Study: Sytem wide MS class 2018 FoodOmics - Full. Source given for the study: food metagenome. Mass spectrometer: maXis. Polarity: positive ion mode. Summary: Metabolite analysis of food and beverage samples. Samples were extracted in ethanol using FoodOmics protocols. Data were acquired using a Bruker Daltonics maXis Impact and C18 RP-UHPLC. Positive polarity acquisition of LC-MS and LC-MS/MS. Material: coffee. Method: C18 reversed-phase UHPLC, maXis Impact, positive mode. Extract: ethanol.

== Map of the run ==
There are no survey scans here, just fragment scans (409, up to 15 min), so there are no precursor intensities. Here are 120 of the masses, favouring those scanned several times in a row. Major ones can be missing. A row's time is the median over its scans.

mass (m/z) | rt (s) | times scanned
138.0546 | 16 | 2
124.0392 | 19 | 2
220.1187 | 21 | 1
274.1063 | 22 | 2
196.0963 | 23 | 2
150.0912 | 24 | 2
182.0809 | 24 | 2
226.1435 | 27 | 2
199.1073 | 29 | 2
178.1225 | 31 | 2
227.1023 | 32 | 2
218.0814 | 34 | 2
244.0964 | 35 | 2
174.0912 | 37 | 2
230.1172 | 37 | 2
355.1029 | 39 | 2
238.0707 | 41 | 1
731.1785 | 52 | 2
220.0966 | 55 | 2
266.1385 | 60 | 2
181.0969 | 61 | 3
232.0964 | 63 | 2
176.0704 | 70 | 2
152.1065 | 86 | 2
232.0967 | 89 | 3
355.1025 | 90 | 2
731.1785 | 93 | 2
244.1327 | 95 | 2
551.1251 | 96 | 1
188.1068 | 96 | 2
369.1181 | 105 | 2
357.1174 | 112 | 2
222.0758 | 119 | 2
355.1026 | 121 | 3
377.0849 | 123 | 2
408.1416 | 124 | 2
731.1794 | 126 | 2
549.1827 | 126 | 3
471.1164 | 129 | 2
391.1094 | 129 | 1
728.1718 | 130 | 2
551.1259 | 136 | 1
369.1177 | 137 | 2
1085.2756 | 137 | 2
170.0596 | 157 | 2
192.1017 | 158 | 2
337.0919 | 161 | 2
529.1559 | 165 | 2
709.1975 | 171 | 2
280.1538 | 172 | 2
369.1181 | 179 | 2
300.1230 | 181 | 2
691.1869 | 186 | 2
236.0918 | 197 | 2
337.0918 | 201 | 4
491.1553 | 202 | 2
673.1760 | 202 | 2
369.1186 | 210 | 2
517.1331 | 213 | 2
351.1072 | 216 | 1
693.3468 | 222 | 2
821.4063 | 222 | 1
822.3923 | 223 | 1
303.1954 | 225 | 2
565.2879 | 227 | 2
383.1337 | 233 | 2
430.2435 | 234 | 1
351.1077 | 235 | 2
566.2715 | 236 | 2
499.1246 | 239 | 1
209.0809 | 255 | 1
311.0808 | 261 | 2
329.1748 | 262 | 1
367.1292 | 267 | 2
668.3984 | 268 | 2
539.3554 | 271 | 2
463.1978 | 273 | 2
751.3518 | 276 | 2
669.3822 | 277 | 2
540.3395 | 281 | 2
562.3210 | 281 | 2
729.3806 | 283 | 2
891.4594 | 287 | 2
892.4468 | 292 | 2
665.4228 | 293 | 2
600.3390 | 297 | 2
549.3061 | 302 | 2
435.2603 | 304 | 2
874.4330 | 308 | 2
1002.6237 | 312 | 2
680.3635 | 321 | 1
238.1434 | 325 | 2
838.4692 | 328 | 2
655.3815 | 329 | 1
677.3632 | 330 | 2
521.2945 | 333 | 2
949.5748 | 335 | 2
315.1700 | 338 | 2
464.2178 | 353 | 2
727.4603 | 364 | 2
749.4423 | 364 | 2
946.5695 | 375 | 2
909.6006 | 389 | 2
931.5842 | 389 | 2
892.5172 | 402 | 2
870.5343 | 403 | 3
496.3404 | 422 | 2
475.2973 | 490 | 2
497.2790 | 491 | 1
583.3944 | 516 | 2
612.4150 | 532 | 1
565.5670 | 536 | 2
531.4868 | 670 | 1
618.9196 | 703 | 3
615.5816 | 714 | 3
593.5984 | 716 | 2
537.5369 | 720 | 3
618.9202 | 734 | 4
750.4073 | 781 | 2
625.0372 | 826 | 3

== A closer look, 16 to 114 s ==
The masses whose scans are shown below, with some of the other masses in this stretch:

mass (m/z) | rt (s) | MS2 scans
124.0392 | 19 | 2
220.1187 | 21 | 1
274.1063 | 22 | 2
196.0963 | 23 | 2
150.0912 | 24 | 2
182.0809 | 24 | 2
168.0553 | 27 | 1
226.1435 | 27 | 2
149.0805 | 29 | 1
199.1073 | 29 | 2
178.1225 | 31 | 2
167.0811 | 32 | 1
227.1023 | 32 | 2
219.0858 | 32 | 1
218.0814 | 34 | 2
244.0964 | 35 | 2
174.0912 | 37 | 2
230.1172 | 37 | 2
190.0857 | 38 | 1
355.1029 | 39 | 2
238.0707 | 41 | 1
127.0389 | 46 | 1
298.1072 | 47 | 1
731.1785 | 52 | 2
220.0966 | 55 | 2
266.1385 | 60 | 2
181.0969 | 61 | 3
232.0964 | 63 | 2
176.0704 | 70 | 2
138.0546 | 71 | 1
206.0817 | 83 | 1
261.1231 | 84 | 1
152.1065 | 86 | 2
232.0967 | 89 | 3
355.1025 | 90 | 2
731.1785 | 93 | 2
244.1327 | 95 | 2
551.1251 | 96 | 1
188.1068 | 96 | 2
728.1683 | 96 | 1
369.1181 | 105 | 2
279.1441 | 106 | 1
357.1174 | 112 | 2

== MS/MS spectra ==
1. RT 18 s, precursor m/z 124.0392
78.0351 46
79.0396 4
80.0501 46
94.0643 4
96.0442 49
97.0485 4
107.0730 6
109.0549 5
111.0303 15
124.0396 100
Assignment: [M+H]+ of C6H5NO2, probably nicotinic acid, O=C(O)c1cccnc1. A better scan would help confirm this.
Candidates for C6H5NO2 [M+H]+, with the chance of each:
- nicotinic acid, O=C(O)c1cccnc1, p=0.75
- 1,4-dihydrofuro[3,4-b]pyrrol-6-one, O=C1OCc2cc[nH]c21, p=0.03
- none of these, p=0.22
Fragment ions:
- 80.0501 C5H6N+ (CO2 lost)
- 96.0442 C5H6NO+ (CO lost)
- 111.0303 C5H5NO2+•
- 124.0396 C6H6NO2+ precursor

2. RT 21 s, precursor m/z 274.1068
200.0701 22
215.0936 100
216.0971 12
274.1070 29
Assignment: C15H16NO4+; most likely C15H15NO4 as [M+H]+. No structure assigned.
Fragment ions:
- 200.0701 C12H10NO2+ (C3H6O2 lost)
- 215.0936 C13H13NO2+•
- 274.1070 C15H16NO4+ precursor

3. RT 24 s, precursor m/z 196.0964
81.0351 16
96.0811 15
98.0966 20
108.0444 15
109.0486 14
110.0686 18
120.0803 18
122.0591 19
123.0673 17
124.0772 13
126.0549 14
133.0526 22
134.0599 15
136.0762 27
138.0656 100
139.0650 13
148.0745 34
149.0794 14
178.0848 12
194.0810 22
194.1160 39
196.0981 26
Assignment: Ion formula probably C10H14NO3+.

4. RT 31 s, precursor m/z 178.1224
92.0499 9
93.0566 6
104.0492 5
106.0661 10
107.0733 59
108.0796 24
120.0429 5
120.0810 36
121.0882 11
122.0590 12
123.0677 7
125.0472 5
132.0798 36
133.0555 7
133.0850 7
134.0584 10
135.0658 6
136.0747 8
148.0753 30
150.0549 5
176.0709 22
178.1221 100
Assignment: C11H16NO+; most likely C11H15NO as [M+H]+. No structure assigned.
Fragment ions:
- 92.0499 C6H6N+ (C5H10O lost)
- 104.0492 C7H6N+ (C4H10O lost)
- 107.0733 C7H9N+•
- 120.0810 C8H10N+ (C3H6O lost)
- 121.0882 C8H11N+•
- 122.0590 C7H8NO+ (C4H8 lost)
- 123.0677 C7H9NO+•
- 132.0798 C9H10N+ (C2H6O lost)
- 136.0747 C8H10NO+ (C3H6 lost)
- 148.0753 C9H10NO+ (C2H6 lost)
- 178.1221 C11H16NO+ precursor

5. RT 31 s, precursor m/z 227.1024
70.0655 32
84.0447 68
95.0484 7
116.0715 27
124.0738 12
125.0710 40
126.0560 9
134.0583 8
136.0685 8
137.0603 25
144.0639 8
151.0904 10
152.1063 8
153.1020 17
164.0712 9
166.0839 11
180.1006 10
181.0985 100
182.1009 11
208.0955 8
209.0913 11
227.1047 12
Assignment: Ion formula probably C10H15N2O4+. The call may need more than this one scan.
Fragment ions:
- 70.0655 C4H8N+ (C6H7NO4 lost)
- 84.0447 C4H6NO+ (C6H9NO3 lost)
- 95.0484 C6H7O+ (C4H8N2O3 lost)
- 125.0710 C6H9N2O+ (C4H6O3 lost)
- 137.0603 C8H9O2+ (C2H6N2O2 lost)
- 152.1063 C9H14NO+ (CHNO3 lost)
- 153.1020 C8H13N2O+ (C2H2O3 lost)
- 164.0712 C9H10NO2+ (CH5NO2 lost)
- 209.0913 C10H13N2O3+ (H2O lost)
- 227.1047 C10H15N2O4+ precursor

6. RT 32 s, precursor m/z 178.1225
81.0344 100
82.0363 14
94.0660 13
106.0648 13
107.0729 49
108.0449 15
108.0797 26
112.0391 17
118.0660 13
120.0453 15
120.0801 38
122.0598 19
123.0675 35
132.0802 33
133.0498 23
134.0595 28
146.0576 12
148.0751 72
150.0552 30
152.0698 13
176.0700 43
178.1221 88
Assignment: C11H16NO+; most likely C11H15NO as [M+H]+. No structure assigned.
Fragment ions:
- 106.0648 C7H8N+ (C4H8O lost)
- 107.0729 C7H9N+•
- 108.0449 C6H6NO+ (C5H10 lost)
- 108.0797 C7H10N+ (C4H6O lost)
- 120.0801 C8H10N+ (C3H6O lost)
- 122.0598 C7H8NO+ (C4H8 lost)
- 123.0675 C7H9NO+•
- 132.0802 C9H10N+ (C2H6O lost)
- 134.0595 C8H8NO+ (C3H8 lost)
- 148.0751 C9H10NO+ (C2H6 lost)
- 178.1221 C11H16NO+ precursor

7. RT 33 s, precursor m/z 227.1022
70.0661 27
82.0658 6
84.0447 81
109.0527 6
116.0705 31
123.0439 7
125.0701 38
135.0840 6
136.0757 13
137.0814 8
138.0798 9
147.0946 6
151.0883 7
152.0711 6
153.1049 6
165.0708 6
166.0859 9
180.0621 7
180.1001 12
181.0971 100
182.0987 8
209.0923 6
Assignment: C10H15N2O4+; most likely C10H14N2O4 as [M+H]+. No structure assigned.
Fragment ions:
- 82.0658 C5H8N+ (C5H7NO4 lost)
- 84.0447 C4H6NO+ (C6H9NO3 lost)
- 116.0705 C5H10NO2+ (C5H5NO2 lost)
- 123.0439 C7H7O2+ (C3H8N2O2 lost)
- 125.0701 C6H9N2O+ (C4H6O3 lost)
- 136.0757 C8H10NO+ (C2H5NO3 lost)
- 152.0711 C8H10NO2+ (C2H5NO2 lost)
- 166.0859 C9H12NO2+ (CH3NO2 lost)
- 181.0971 C9H13N2O2+ (CH2O2 lost)
- 209.0923 C10H13N2O3+ (H2O lost)

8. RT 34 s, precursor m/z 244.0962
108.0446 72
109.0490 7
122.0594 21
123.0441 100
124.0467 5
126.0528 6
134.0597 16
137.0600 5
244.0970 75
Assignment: C14H14NO3+; most likely C14H13NO3 as [M+H]+. No structure assigned.
Fragment ions:
- 108.0446 C6H6NO+ (C8H8O2 lost)
- 122.0594 C7H8NO+ (C7H6O2 lost)
- 123.0441 C7H7O2+ (C7H7NO lost)
- 134.0597 C8H8NO+ (C6H6O2 lost)
- 137.0600 C8H9O2+ (C6H5NO lost)
- 244.0970 C14H14NO3+ precursor

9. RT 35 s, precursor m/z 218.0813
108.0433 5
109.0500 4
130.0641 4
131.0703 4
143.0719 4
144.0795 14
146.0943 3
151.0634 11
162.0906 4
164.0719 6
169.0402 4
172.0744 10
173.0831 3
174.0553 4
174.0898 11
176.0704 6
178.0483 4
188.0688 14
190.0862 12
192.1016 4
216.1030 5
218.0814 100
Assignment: C12H12NO3+; most likely C12H11NO3 as [M+H]+. No structure assigned. A better scan would help confirm this.
Fragment ions:
- 108.0433 C6H6NO+ (C6H6O2 lost)
- 130.0641 C9H8N+ (C3H4O3 lost)
- 143.0719 C10H9N+•
- 144.0795 C10H10N+ (C2H2O3 lost)
- 151.0634 C8H9NO2+•
- 162.0906 C10H12NO+ (C2O2 lost)
- 172.0744 C11H10NO+ (CH2O2 lost)
- 173.0831 C11H11NO+•
- 174.0553 C10H8NO2+ (C2H4O lost)
- 176.0704 C10H10NO2+ (C2H2O lost)
- 190.0862 C11H12NO2+ (CO lost)
- 218.0814 C12H12NO3+ precursor

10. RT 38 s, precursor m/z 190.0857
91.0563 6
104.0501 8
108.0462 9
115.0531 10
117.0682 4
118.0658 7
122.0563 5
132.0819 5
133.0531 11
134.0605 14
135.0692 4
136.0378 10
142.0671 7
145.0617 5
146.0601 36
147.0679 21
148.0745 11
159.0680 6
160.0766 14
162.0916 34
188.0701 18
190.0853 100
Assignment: Composition C11H12NO2+; not identified further.
Fragment ions:
- 104.0501 C7H6N+ (C4H6O2 lost)
- 115.0531 C9H7+ (C2H5NO2 lost)
- 118.0658 C8H8N+ (C3H4O2 lost)
- 134.0605 C8H8NO+ (C3H4O lost)
- 146.0601 C9H8NO+ (C2H4O lost)
- 147.0679 C9H9NO+•
- 148.0745 C9H10NO+ (C2H2O lost)
- 159.0680 C10H9NO+•
- 162.0916 C10H12NO+ (CO lost)
- 190.0853 C11H12NO2+ precursor

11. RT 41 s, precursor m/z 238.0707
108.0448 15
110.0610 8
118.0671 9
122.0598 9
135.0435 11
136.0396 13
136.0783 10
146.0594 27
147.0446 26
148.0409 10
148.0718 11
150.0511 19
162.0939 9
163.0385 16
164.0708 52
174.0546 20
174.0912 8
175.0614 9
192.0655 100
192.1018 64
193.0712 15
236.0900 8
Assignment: C11H12NO5+; most likely C11H11NO5 as [M+H]+. No structure assigned.
Fragment ions:
- 108.0448 C6H6NO+ (C5H6O4 lost)
- 122.0598 C7H8NO+ (C4H4O4 lost)
- 135.0435 C8H7O2+ (C3H5NO3 lost)
- 136.0396 C7H6NO2+ (C4H6O3 lost)
- 146.0594 C9H8NO+ (C2H4O4 lost)
- 147.0446 C9H7O2+ (C2H5NO3 lost)
- 163.0385 C9H7O3+ (C2H5NO2 lost)
- 164.0708 C9H10NO2+ (C2H2O3 lost)
- 174.0546 C10H8NO2+ (CH2O2 + H2O lost)
- 192.0655 C10H10NO3+ (CH2O2 lost)

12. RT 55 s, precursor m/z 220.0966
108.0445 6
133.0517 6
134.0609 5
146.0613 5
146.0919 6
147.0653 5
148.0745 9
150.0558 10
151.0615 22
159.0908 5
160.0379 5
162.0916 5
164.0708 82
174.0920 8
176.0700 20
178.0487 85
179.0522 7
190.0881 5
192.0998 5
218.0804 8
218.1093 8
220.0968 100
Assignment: Ion formula probably C12H14NO3+. The call may need more than this one scan.
Fragment ions:
- 108.0445 C6H6NO+ (C6H8O2 lost)
- 148.0745 C9H10NO+ (C3H4O2 lost)
- 151.0615 C8H9NO2+•
- 162.0916 C10H12NO+ (C2H2O2 lost)
- 164.0708 C9H10NO2+ (C3H4O lost)
- 176.0700 C10H10NO2+ (C2H4O lost)
- 178.0487 C9H8NO3+ (C3H6 lost)
- 220.0968 C12H14NO3+ precursor

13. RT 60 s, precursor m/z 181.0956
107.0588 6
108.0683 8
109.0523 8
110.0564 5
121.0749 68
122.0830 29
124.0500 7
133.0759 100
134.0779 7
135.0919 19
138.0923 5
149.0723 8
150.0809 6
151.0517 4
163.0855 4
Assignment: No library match. No confident formula. Precursor loses C2H4O2 to 121.0749. Fragments with one fitting formula: 135.0919 C8H11N2+, 133.0759 C8H9N2+, 124.0500 C5H6N3O+.

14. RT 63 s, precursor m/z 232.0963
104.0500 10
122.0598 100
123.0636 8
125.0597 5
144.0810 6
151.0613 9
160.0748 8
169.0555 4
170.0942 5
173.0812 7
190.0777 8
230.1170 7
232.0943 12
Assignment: Ion formula probably C13H14NO3+.
Fragment ions:
- 104.0500 C7H6N+ (C6H8O3 lost)
- 122.0598 C7H8NO+ (C6H6O2 lost)
- 125.0597 C7H9O2+ (C6H5NO lost)
- 144.0810 C10H10N+ (C3H4O3 lost)
- 160.0748 C10H10NO+ (C3H4O2 lost)
- 232.0943 C13H14NO3+ precursor

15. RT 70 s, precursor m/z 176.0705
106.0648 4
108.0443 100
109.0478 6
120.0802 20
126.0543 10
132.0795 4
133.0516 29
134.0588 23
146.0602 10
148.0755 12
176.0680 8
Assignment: Composition C10H10NO2+; not identified further.
Fragment ions:
- 106.0648 C7H8N+ (C3H2O2 lost)
- 108.0443 C6H6NO+ (C4H4O lost)
- 120.0802 C8H10N+ (C2O2 lost)
- 126.0543 C6H8NO2+ (C4H2 lost)
- 133.0516 C8H7NO+•
- 134.0588 C8H8NO+ (C2H2O lost)
- 146.0602 C9H8NO+ (CH2O lost)
- 148.0755 C9H10NO+ (CO lost)

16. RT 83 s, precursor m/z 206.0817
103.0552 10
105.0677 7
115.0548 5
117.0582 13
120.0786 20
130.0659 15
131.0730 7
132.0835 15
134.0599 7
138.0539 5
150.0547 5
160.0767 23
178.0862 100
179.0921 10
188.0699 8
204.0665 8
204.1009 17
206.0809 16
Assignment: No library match. Candidate ion formulas, none certain: C11H12NO3+, score 0.89. Top candidate: [M+H]+ of C11H11NO3. Under C11H12NO3+: assigned ions: 188.0699 C11H10NO2+, 178.0862 C10H12NO2+, 150.0547 C8H8NO2+, 138.0539 C7H8NO2+, 134.0599 C8H8NO+, 115.0548 C9H7+. Precursor loses CO to 178.0862, CH2O2 to 160.0767.

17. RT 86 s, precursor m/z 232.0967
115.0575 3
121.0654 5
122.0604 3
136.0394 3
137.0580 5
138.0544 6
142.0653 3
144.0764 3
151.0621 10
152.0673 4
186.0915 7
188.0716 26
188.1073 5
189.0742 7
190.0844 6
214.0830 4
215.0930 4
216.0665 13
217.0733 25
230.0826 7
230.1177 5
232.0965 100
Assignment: Composition C13H14NO3+; not identified further. A better scan would help confirm this.

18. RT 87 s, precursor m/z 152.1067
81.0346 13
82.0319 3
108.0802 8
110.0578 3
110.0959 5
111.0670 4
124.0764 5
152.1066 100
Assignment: C9H14NO+; most likely C9H13NO as [M+H]+. No structure assigned. A better scan would help confirm this.
Candidates for C9H13NO [M+H]+, with the chance of each:
- 1-furfurylpyrrolidine, c1coc(CN2CCCC2)c1, p=0.20
- none of these, p=0.80
Fragment ions:
- 108.0802 C7H10N+ (C2H4O lost)
- 110.0959 C7H12N+ (C2H2O lost)
- 124.0764 C7H10NO+ (C2H4 lost)
- 152.1066 C9H14NO+ precursor

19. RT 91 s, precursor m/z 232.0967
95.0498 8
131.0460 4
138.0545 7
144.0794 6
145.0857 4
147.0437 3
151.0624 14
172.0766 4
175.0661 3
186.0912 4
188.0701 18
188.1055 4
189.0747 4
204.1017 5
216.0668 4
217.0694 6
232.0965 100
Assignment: C13H14NO3+; most likely C13H13NO3 as [M+H]+. No structure assigned. A better scan would help confirm this.
Fragment ions:
- 95.0498 C6H7O+ (C7H7NO2 lost)
- 138.0545 C7H8NO2+ (C6H6O lost)
- 147.0437 C9H7O2+ (C4H7NO lost)
- 151.0624 C8H9NO2+•
- 186.0912 C12H12NO+ (CH2O2 lost)
- 188.0701 C11H10NO2+ (C2H4O lost)
- 204.1017 C12H14NO2+ (CO lost)
- 232.0965 C13H14NO3+ precursor

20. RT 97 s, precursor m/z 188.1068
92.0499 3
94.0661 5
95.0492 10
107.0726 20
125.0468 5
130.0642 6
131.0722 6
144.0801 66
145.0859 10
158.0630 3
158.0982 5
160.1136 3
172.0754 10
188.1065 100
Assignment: Composition C12H14NO+; not identified further.
Fragment ions:
- 92.0499 C6H6N+ (C6H8O lost)
- 95.0492 C6H7O+ (C6H7N lost)
- 107.0726 C7H9N+•
- 130.0642 C9H8N+ (C3H6O lost)
- 144.0801 C10H10N+ (C2H4O lost)
- 172.0754 C11H10NO+ (CH4 lost)
- 188.1065 C12H14NO+ precursor

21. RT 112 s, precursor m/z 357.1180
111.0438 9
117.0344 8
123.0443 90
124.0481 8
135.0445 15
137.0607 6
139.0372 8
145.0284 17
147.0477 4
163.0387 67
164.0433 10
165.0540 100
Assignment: [M+H]+ of C16H20O9; a weak lead is O=C(CCc1ccc(O)c(O)c1)OC1CC(O)(C(=O)O)CC(O)C1O or something close to it. Likely class: Organooxygen compounds.
Candidates for C16H20O9 [M+H]+, with the chance of each:
- O=C(CCc1ccc(O)c(O)c1)OC1CC(O)(C(=O)O)CC(O)C1O, p=0.36
- O=C(CCc1ccc(O)c(O)c1)OC1C(O)CC(O)(C(=O)O)CC1O (in silico), p=0.03
- none of these, p=0.61
Fragment ions:
- 111.0438 C6H7O2+
- 123.0443 C7H7O2+
- 135.0445 C8H7O2+
- 145.0284 C9H5O2+
- 163.0387 C9H7O3+ (C7H14O6 lost)
- 165.0540 C9H9O3+ (C7H12O6 lost)

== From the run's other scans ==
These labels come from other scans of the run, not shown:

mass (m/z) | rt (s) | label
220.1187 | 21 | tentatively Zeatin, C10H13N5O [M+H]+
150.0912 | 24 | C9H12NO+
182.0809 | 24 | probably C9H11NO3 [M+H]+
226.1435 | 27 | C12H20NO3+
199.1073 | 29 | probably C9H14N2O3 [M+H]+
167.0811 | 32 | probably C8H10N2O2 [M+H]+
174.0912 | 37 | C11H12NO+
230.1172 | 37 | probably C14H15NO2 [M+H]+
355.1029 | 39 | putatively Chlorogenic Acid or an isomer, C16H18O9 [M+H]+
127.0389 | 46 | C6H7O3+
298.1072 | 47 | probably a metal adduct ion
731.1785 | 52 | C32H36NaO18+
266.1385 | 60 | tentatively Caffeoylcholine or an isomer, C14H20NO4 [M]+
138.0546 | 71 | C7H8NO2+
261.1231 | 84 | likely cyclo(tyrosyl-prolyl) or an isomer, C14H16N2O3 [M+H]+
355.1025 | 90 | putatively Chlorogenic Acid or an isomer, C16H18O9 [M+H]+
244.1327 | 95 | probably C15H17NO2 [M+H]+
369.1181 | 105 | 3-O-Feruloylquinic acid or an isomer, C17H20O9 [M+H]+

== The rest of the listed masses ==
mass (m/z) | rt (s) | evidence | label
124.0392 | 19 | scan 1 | likely nicotinic acid, C6H5NO2 [M+H]+
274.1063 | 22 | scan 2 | probably C15H15NO4 [M+H]+
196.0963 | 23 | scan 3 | tentatively C10H14NO3+
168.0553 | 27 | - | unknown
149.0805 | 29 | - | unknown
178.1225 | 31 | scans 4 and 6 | probably C11H15NO [M+H]+
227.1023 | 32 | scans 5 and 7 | probably C10H14N2O4 [M+H]+
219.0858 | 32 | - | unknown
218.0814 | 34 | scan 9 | probably C12H11NO3 [M+H]+
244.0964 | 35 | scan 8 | probably C14H13NO3 [M+H]+
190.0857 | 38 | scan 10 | C11H12NO2+
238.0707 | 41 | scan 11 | probably C11H11NO5 [M+H]+
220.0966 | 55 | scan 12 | tentatively C12H14NO3+
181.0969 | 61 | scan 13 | unknown
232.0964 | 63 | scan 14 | tentatively C13H14NO3+
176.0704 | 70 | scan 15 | C10H10NO2+
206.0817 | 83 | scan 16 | unknown
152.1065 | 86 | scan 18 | probably C9H13NO [M+H]+
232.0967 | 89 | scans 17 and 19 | probably C13H13NO3 [M+H]+
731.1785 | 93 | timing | probably [2M+Na]+ of the molecule that gives 355.1025 (putatively Chlorogenic Acid or an isomer)
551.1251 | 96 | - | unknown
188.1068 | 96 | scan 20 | C12H14NO+
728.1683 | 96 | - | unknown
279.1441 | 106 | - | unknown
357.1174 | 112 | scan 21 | tentatively O=C(CCc1ccc(O)c(O)c1)OC1CC(O)(C(=O)O)CC(O)C1O or an isomer, C16H20O9 [M+H]+

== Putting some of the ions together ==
- At 90 s, 2 masses probably come from one molecule, putatively Chlorogenic Acid or an isomer (C16H18O9): 355.1025 [M+H]+ and 731.1785 [2M+Na]+.